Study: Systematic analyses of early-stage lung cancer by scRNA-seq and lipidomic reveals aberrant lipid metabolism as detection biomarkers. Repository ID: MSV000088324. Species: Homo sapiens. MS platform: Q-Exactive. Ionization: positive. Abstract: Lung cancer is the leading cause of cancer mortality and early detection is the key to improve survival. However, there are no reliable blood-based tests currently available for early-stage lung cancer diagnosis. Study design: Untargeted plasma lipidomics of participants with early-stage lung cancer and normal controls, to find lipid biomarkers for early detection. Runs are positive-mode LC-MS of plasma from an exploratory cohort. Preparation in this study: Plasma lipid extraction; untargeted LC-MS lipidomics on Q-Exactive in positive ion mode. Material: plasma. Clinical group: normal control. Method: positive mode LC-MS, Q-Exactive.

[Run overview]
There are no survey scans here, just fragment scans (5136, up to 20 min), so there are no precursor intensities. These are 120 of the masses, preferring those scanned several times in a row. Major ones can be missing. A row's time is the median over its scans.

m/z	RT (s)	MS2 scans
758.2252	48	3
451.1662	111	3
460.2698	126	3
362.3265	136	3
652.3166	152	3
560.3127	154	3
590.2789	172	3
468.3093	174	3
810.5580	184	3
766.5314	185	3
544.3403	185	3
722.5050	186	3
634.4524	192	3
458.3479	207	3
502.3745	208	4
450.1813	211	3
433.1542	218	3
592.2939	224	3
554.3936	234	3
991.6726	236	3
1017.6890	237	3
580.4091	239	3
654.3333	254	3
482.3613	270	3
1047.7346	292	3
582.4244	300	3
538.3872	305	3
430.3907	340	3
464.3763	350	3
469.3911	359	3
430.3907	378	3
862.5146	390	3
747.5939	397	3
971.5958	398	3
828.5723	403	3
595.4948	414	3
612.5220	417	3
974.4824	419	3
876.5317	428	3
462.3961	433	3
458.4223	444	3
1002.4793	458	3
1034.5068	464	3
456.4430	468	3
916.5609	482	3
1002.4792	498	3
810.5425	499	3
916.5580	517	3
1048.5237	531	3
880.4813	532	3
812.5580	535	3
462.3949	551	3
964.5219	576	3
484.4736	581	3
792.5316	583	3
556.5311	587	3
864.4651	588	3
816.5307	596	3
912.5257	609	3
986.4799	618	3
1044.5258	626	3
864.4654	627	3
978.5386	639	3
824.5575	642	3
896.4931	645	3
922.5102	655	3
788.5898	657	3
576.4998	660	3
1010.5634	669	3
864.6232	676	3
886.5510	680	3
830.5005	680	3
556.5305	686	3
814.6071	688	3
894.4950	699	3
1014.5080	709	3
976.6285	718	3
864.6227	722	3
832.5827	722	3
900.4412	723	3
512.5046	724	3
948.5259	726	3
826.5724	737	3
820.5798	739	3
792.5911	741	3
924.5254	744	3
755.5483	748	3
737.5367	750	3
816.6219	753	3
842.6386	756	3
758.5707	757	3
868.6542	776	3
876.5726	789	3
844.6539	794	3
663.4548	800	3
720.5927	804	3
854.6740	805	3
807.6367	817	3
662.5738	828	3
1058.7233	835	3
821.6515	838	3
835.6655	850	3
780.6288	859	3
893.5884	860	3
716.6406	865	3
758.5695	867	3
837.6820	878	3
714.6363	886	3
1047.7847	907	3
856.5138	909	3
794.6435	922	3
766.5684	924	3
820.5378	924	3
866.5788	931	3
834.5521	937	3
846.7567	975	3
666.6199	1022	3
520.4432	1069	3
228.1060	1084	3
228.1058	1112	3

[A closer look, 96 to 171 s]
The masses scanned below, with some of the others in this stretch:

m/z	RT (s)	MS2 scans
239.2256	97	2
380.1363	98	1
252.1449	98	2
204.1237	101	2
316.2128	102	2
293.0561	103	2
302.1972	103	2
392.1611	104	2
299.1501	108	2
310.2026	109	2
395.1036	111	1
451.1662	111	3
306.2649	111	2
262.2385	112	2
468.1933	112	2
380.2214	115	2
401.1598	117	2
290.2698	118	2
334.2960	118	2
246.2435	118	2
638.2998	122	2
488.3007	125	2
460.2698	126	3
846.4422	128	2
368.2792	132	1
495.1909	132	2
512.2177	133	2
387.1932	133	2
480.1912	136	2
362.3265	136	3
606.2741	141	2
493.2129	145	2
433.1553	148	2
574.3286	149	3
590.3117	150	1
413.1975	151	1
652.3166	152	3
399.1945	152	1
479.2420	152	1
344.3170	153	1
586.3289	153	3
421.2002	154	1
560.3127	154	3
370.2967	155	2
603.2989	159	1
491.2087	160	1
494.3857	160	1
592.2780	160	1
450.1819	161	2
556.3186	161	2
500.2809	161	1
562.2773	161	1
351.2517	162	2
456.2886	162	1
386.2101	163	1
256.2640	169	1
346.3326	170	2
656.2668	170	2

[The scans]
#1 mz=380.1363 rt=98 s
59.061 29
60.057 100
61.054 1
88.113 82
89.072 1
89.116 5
Fragments with one fitting formula: 88.113 C5H14N+, 59.061 C2H7N2+. Ranked ion formulas (unconfirmed): C19H18N5O4+, score 0.30. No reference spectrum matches.

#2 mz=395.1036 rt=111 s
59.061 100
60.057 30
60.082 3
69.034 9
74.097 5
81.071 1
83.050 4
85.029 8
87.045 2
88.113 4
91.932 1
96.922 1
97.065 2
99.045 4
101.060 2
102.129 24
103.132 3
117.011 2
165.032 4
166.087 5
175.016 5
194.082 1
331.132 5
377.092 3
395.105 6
Tentatively Hydroxypioglitazone, CC(O)c1ccc(CCOc2ccc(CC3SC(=O)NC3=O)cc2)nc1 or a related isomer (C19H20N2O4S, [M+Na]+). This ion alone may not settle the call.
Peak assignments: 395.105 C19H20N2NaO4S+ (precursor); 166.087 C9H12NO2+; 88.113 C5H14N+; 85.029 C4H5O2+; 83.050 C5H7O+; 74.097 C4H12N+; 69.034 C4H5O+; 59.061 C2H7N2+

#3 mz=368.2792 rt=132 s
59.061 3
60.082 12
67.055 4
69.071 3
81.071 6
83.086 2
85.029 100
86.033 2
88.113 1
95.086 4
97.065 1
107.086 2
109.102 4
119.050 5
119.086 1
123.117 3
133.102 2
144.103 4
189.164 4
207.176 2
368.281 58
Fragments are those of a acylcarnitine. Mass fits CAR 14:2, C21H37NO4, as [M+H]+.
Peak assignments: 368.281 C21H38NO4+ (precursor); 189.164 C14H21+; 144.103 C7H14NO2+; 119.050 C8H7O+; 85.029 C4H5O2+; 81.071 C6H9+; 67.055 C5H7+; 60.082 C3H10N+

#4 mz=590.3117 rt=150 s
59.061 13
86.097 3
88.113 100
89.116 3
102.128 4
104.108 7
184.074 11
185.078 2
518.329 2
Fragments with one fitting formula: 104.108 C5H14NO+, 88.113 C5H14N+, 59.061 C2H7N2+. No confident formula. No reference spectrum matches.

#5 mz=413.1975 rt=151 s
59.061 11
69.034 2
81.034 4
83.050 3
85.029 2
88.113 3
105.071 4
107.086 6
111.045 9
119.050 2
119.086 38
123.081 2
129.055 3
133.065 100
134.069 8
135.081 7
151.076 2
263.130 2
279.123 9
Ion C24H29O6+, likely [M+H]+ of C24H28O6; structure open. This scan alone may not settle the call.
Peak assignments: 279.123 C15H19O5+; 135.081 C9H11O+; 133.065 C9H9O+; 119.086 C9H11+; 111.045 C6H7O2+; 107.086 C8H11+; 81.034 C5H5O+

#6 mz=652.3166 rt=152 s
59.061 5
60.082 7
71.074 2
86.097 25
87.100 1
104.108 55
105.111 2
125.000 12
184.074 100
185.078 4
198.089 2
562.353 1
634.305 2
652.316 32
Fragments with one fitting formula: 104.108 C5H14NO+, 86.097 C5H12N+, 60.082 C3H10N+, 59.061 C2H7N2+. No confident formula. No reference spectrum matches.

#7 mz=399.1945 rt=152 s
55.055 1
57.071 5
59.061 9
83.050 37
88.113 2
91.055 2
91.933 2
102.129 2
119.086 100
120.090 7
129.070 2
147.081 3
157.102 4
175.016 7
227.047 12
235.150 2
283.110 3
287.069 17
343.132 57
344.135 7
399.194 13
Losses from the precursor: C4H8 to 343.132. Fragments with one fitting formula: 119.086 C9H11+, 59.061 C2H7N2+. No confident formula. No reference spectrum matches.

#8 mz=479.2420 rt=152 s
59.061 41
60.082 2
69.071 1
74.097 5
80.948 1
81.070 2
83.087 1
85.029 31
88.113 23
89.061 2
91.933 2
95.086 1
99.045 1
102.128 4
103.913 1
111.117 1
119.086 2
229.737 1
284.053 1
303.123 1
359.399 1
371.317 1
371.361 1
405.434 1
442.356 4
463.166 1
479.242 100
Fragments with one fitting formula: 102.128 C6H16N+, 88.113 C5H14N+, 85.029 C4H5O2+, 74.097 C4H12N+, 59.061 C2H7N2+. No confident formula. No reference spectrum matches.

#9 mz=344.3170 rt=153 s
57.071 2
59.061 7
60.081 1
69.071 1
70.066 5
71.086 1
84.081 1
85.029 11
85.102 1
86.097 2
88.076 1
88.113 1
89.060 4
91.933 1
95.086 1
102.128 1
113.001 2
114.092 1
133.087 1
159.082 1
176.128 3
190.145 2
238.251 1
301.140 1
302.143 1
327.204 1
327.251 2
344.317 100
Tentative composition C20H42NO3+. This scan alone may not settle the call.
Peak assignments: 344.317 C20H42NO3+ (precursor); 190.145 C9H20NO3+; 176.128 C8H18NO3+; 114.092 C6H12NO+; 102.128 C6H16N+; 95.086 C7H11+; 88.113 C5H14N+; 88.076 C4H10NO+; 86.097 C5H12N+; 85.102 C6H13+; 85.029 C4H5O2+; 84.081 C5H10N+; 71.086 C5H11+; 70.066 C4H8N+; 69.071 C5H9+; 60.081 C3H10N+; 57.071 C4H9+

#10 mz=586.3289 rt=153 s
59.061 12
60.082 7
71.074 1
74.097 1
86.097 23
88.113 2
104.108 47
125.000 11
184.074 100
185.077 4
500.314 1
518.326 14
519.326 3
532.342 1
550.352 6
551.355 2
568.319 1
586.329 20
Fragments with one fitting formula: 104.108 C5H14NO+, 86.097 C5H12N+, 60.082 C3H10N+, 59.061 C2H7N2+. Ranked ion formulas (unconfirmed): C35H44N3O5+, score 0.24. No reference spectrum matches.

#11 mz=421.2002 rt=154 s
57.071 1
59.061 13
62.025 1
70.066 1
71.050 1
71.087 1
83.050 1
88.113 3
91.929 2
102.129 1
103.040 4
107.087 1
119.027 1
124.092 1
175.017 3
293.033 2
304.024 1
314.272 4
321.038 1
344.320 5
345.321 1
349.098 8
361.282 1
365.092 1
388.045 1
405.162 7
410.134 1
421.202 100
Fragments with one fitting formula: 107.087 C8H11+, 103.040 C4H7O3+, 102.129 C6H16N+, 88.113 C5H14N+, 70.066 C4H8N+, 59.061 C2H7N2+, 57.071 C4H9+. No confident formula. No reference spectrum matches.

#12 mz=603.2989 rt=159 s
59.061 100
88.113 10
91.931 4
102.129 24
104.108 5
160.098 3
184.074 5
Fragments with one fitting formula: 102.129 C6H16N+, 88.113 C5H14N+, 59.061 C2H7N2+. No confident formula. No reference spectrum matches.

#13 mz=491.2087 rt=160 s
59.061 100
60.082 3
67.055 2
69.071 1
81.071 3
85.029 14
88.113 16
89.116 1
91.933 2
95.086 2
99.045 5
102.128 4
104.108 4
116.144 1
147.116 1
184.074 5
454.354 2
Fragments with one fitting formula: 88.113 C5H14N+, 85.029 C4H5O2+, 59.061 C2H7N2+. Ranked ion formulas (unconfirmed): C17H35N2O14+, score 0.08. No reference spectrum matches.

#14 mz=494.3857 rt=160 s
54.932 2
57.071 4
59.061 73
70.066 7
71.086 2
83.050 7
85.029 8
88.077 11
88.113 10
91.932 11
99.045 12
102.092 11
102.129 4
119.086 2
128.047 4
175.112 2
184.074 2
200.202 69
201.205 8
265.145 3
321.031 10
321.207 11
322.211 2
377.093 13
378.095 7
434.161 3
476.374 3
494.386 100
Tentative composition C29H52NO5+. This scan alone may not settle the call.
Peak assignments: 494.386 C29H52NO5+ (precursor); 476.374 C29H50NO4+ (H2O lost); 321.207 C19H29O4+; 200.202 C12H26NO+; 102.129 C6H16N+; 102.092 C5H12NO+; 99.045 C5H7O2+; 88.113 C5H14N+; 88.077 C4H10NO+; 85.029 C4H5O2+; 83.050 C5H7O+; 70.066 C4H8N+; 57.071 C4H9+

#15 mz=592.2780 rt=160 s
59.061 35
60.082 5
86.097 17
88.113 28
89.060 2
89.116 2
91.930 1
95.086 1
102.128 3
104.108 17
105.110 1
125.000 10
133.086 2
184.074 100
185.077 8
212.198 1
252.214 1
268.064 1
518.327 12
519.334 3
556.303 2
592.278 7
Fragments with one fitting formula: 104.108 C5H14NO+, 88.113 C5H14N+, 86.097 C5H12N+, 59.061 C2H7N2+. No confident formula. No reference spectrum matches.

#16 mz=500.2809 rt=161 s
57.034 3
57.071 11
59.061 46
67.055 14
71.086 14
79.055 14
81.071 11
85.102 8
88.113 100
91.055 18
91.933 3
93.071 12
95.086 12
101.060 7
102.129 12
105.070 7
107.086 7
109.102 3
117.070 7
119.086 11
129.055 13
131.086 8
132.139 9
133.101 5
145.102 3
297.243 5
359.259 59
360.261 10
Tentatively the lipid LPE 20:5 (C25H42NO7P, [M+H]+).
Peak assignments: 359.259 C23H35O3+; 297.243 C18H33O3+; 133.101 C10H13+; 132.139 C7H18NO+; 131.086 C10H11+; 129.055 C6H9O3+; 119.086 C9H11+; 117.070 C9H9+; 107.086 C8H11+; 105.070 C8H9+; 102.129 C6H16N+; 101.060 C5H9O2+; 95.086 C7H11+; 93.071 C7H9+; 91.055 C7H7+; 88.113 C5H14N+; 85.102 C6H13+; 81.071 C6H9+; 79.055 C6H7+; 71.086 C5H11+; 67.055 C5H7+; 57.071 C4H9+

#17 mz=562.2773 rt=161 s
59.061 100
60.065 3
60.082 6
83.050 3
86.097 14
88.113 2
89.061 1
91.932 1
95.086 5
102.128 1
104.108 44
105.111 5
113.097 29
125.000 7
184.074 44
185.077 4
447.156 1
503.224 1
Fragments with one fitting formula: 104.108 C5H14NO+, 95.086 C7H11+, 86.097 C5H12N+, 60.082 C3H10N+, 59.061 C2H7N2+. No confident formula. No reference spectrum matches.

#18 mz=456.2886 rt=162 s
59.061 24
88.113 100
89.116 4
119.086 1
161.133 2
Fragments with one fitting formula: 88.113 C5H14N+, 59.061 C2H7N2+. No confident formula. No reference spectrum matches.

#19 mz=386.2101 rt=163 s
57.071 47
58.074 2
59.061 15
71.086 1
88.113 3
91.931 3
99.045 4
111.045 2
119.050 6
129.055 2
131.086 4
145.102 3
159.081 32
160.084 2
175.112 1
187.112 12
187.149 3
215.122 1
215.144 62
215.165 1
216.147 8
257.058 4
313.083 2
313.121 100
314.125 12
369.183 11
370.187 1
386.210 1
Fragments with one fitting formula: 59.061 C2H7N2+, 57.071 C4H9+. Ranked ion formulas (unconfirmed): C21H28N3O4+, score 0.24. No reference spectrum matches.

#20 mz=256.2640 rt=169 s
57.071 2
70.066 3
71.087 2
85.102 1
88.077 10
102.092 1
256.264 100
4-Dodecylmorpholine, C16H33NO, [M+H]+, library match (level 2). SMILES CCCCCCCCCCCCN1CCOCC1 The spectrum does not place double bonds or branches.
Peak assignments: 256.264 C16H34NO+ (precursor); 102.092 C5H12NO+; 88.077 C4H10NO+; 71.087 C5H11+; 70.066 C4H8N+; 57.071 C4H9+

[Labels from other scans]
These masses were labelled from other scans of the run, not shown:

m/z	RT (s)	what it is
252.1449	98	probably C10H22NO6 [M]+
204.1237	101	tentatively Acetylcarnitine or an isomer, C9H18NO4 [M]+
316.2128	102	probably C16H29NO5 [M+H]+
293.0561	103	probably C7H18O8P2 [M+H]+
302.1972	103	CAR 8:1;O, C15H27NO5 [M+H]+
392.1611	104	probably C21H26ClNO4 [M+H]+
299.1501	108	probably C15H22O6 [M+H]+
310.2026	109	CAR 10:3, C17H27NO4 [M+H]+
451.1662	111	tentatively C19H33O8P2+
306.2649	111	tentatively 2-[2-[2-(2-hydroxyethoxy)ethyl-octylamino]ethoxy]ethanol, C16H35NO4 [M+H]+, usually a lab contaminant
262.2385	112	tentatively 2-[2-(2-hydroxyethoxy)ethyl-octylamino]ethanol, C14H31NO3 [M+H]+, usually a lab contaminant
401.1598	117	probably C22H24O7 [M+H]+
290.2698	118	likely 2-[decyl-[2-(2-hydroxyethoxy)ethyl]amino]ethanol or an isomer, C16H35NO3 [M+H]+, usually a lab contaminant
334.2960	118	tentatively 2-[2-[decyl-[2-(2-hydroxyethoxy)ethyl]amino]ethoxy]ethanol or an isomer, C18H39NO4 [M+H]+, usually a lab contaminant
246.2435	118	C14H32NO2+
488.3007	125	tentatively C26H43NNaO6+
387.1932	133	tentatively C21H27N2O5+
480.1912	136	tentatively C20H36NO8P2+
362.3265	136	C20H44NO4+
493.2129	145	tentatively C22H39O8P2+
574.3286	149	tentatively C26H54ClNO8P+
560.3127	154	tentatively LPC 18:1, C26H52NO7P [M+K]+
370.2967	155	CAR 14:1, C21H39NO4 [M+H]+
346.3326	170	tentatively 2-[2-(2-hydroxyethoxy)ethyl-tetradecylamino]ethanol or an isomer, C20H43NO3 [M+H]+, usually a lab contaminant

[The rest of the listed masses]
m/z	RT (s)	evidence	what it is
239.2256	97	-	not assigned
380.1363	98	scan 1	not assigned
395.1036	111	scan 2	tentatively Hydroxypioglitazone or an isomer, C19H20N2O4S [M+Na]+
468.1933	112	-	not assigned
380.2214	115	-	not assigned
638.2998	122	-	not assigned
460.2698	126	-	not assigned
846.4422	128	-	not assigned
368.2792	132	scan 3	CAR 14:2, C21H37NO4 [M+H]+
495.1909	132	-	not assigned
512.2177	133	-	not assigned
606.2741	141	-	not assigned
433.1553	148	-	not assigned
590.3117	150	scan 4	not assigned
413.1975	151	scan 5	probably C24H28O6 [M+H]+
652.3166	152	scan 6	not assigned
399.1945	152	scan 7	not assigned
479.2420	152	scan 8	not assigned
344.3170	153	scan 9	tentatively C20H42NO3+
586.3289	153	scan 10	not assigned
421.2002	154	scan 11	not assigned
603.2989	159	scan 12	not assigned
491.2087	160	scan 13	not assigned
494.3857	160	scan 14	tentatively C29H52NO5+
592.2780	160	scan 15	not assigned
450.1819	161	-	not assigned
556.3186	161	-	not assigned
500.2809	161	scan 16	tentatively LPE 20:5, C25H42NO7P [M+H]+
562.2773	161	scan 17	not assigned
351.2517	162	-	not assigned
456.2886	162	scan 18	not assigned
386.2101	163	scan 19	not assigned
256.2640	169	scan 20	putatively 4-Dodecylmorpholine or an isomer, C16H33NO [M+H]+, usually a lab contaminant
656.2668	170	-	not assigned